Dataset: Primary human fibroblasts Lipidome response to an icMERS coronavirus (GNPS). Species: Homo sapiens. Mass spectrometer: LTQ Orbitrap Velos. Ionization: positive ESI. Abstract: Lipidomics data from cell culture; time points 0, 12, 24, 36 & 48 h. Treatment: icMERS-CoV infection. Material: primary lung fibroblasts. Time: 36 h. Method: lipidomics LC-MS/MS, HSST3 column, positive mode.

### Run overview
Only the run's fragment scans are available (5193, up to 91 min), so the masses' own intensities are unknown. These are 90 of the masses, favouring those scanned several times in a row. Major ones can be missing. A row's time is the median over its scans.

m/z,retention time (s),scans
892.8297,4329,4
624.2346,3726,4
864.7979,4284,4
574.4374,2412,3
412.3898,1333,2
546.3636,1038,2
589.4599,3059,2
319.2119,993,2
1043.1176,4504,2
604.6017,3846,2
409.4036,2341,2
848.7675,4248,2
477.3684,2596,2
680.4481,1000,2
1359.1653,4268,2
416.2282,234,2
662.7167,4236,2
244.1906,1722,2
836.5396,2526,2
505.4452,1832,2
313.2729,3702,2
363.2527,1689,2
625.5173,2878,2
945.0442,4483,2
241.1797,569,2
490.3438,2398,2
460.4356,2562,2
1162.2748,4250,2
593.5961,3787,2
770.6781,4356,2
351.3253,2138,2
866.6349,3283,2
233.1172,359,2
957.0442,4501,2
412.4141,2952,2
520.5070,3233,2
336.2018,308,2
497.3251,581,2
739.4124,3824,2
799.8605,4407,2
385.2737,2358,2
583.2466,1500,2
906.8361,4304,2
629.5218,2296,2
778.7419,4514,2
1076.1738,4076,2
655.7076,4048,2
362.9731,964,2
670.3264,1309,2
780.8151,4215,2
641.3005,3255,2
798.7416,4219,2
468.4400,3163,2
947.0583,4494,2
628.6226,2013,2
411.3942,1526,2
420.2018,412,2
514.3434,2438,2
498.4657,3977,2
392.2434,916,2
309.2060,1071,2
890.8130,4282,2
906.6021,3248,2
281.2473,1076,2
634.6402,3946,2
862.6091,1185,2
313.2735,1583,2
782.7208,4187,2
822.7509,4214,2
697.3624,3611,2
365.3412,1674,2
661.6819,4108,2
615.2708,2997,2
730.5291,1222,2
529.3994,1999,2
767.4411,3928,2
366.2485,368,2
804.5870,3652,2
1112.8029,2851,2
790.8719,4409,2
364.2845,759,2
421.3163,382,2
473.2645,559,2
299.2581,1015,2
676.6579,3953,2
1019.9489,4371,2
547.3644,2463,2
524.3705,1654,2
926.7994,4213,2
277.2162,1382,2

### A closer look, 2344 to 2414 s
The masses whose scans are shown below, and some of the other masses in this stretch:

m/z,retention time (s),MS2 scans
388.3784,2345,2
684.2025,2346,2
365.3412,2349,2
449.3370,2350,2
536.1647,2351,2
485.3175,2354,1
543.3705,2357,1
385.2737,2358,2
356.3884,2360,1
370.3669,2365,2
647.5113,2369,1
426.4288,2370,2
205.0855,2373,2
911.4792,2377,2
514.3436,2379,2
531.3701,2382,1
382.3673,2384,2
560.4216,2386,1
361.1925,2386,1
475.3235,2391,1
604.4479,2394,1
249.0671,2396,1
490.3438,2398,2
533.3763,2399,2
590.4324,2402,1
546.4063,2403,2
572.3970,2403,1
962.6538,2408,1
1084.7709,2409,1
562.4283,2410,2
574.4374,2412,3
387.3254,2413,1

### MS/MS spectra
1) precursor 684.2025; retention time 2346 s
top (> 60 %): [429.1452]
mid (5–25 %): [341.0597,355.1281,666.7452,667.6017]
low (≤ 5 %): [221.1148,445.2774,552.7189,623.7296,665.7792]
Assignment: Likely siloxane background ion. A better scan would help confirm this. Estimated probability 0.93.

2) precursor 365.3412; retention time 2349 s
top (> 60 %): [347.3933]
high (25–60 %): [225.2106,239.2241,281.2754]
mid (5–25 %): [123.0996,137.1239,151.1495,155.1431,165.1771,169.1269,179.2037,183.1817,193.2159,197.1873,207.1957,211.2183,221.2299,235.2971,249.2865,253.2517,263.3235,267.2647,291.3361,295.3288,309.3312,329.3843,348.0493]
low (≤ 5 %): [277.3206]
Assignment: The ion is C24H45O2+. A better scan would help confirm this. Much of the strong signal is not assigned to this ion.

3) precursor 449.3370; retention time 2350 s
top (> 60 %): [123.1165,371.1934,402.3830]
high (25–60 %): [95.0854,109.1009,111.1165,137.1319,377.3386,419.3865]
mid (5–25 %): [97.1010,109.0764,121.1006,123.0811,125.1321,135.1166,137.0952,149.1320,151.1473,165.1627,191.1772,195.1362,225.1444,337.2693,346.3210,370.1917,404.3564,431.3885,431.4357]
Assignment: Small ions: 151.1473 C11H19+, 149.1320 C11H17+, 137.1319 C10H17+, 135.1166 C10H15+, 125.1321 C9H17+, 123.1165 C9H15+, 123.0811 C8H11O+, 121.1006 C9H13+, 111.1165 C8H15+, 109.1009 C8H13+, 109.0764 C6H9N2+, 97.1010 C7H13+, 95.0854 C7H11+. Formula: undetermined. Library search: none.

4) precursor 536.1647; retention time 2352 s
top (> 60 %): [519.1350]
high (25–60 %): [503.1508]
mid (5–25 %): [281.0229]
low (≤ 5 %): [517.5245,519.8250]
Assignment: Likely siloxane background ion. A better scan would help confirm this. Estimated probability 0.93.

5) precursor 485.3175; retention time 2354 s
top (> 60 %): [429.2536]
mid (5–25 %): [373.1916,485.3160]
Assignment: Best ion formula, uncertain: C30H46O3P+. Estimated probability 0.60. Class: Benzene and substituted derivatives.
Assigned peaks:
- m/z 373.1916 C22H30O3P+
- m/z 429.2536 C26H38O3P+ (loss of C4H8)
- m/z 485.3160 C30H46O3P+ (precursor)

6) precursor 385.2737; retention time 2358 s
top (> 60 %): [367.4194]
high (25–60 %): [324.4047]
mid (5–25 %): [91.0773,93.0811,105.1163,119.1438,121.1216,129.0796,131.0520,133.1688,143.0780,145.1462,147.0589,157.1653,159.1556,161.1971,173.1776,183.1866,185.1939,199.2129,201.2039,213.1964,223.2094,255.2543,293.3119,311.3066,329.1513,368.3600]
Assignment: The ion is C25H37O3+. A better scan would help confirm this. Much of the strong signal is not assigned to this ion.

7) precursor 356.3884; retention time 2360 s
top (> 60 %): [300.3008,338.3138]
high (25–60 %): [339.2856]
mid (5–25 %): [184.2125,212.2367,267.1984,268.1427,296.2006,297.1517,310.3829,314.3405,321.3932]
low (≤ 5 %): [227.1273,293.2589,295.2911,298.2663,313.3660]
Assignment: Mass differences fit C3H6 to 314.3405, CH2O2 to 310.3829. Formula: undetermined. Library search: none.

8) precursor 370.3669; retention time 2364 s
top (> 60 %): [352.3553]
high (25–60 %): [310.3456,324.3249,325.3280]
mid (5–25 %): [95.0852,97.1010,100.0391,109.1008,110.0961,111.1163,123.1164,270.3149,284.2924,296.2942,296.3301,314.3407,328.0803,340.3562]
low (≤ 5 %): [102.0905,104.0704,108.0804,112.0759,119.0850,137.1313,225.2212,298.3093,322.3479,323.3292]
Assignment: Best ion formula, uncertain: C23H48NO2+. A better scan would help confirm this. Estimated probability 0.87.
Assigned peaks:
- m/z 95.0852 C7H11+
- m/z 97.1010 C7H13+
- m/z 102.0905 C5H12NO+
- m/z 104.0704 C4H10NO2+
- m/z 109.1008 C8H13+
- m/z 110.0961 C7H12N+
- m/z 111.1163 C8H15+
- m/z 123.1164 C9H15+
- m/z 270.3149 C18H40N+
- m/z 284.2924 C18H38NO+ (loss of C5H10O)
- m/z 296.2942 C19H38NO+ (loss of C4H10O)
- m/z 296.3301 C20H42N+ (loss of C3H6O2)
- m/z 310.3456 C21H44N+ (loss of C2H4O2)
- m/z 314.3407 C20H44NO+ (loss of C3H4O)
- m/z 323.3292 C22H43O+ (loss of CH5NO)
- m/z 324.3249 C21H42NO+ (loss of C2H6O)
- m/z 340.3562 C22H46NO+ (loss of CH2O)
- m/z 352.3553 C23H46NO+ (loss of H2O)

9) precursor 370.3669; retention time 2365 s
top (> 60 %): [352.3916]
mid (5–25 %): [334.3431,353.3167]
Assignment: Best ion formula, uncertain: C23H48NO2+. Much of the strong signal is not assigned to this ion.

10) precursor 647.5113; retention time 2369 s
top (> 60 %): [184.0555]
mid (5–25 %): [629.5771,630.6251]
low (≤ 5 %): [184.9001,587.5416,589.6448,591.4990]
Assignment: Best ion formula, uncertain: C35H72N2O6P+. A better scan would help confirm this. Much of the strong signal is not assigned to this ion.

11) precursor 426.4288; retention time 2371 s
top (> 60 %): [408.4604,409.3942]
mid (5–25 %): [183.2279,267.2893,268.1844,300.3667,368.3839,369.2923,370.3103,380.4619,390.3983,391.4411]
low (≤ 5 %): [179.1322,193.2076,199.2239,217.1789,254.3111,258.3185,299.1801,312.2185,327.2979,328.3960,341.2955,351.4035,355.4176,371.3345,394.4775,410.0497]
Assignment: The ion is C27H56NO2+. A better scan would help confirm this.

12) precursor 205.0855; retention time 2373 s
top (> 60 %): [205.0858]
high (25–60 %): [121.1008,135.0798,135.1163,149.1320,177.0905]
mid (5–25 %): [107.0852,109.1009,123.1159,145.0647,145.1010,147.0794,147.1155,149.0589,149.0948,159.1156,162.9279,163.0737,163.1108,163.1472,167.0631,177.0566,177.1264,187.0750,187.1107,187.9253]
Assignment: The ion is C12H13O3+.

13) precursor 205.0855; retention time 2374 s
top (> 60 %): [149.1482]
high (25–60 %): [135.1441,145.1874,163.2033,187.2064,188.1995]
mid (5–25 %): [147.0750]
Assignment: The ion is C12H13O3+. A better scan would help confirm this. Much of the strong signal is not assigned to this ion.

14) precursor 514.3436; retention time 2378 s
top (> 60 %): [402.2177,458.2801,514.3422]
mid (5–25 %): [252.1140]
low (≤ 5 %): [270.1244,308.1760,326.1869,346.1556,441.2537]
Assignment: Mass differences fit C4H8 to 458.2801. Tentative formulas, best first: C31H49NO3P+, score 0.13. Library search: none.

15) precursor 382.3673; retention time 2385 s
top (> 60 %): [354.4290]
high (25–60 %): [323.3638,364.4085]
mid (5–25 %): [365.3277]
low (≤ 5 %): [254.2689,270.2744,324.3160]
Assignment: The ion is C24H48NO2+. A better scan would help confirm this. Much of the strong signal is not assigned to this ion.

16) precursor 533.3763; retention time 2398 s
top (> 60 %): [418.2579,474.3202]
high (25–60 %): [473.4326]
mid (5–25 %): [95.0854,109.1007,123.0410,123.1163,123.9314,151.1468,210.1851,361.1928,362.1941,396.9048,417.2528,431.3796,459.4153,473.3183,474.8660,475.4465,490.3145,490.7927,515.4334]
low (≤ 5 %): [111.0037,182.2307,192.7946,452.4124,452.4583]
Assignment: Small ions: 123.1163 C9H15+, 109.1007 C8H13+, 95.0854 C7H11+. Formula: undetermined. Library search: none.

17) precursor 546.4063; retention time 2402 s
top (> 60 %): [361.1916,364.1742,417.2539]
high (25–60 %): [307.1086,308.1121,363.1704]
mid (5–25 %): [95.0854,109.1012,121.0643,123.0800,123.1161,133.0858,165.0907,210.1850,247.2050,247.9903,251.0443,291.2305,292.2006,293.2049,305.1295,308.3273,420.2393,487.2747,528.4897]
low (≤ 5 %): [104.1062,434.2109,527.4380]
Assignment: Small ions: 123.1161 C9H15+, 109.1012 C8H13+, 95.0854 C7H11+. Formula: undetermined. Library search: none.

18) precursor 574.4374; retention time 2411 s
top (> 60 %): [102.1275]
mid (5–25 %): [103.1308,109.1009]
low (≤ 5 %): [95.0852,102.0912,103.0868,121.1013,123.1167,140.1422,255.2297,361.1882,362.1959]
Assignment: Small ions: 109.1009 C8H13+, 102.1275 C6H16N+. Formula: undetermined. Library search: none.

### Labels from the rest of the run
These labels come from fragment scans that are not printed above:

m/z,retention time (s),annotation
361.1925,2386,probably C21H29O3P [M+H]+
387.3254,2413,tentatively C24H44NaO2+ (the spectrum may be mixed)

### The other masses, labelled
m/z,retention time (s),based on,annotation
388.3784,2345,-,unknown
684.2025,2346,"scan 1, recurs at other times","probably a siloxane background ion (perhaps background, or a peak's tail)"
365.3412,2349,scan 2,probably C24H45O2+ (the spectrum may be mixed)
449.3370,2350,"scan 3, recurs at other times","unknown (perhaps background, or a peak's tail)"
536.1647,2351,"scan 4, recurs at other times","probably a siloxane background ion (perhaps background, or a peak's tail)"
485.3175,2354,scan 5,tentatively C30H46O3P+
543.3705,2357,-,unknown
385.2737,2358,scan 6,probably C25H37O3+ (the spectrum may be mixed)
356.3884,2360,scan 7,unknown
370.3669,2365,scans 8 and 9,tentatively C23H48NO2+
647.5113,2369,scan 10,tentatively C35H72N2O6P+ (the spectrum may be mixed)
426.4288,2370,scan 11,probably C27H56NO2+
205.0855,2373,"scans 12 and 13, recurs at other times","probably C12H13O3+ (perhaps background, or a peak's tail)"
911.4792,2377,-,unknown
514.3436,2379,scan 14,unknown
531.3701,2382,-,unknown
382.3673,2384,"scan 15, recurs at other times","probably C24H48NO2+ (the spectrum may be mixed) (perhaps background, or a peak's tail)"
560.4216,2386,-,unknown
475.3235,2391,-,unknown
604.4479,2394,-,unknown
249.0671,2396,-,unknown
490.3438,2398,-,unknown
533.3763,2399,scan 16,unknown
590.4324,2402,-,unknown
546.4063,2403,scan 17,unknown
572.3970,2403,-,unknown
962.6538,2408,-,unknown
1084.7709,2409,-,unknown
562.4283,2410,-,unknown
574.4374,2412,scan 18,unknown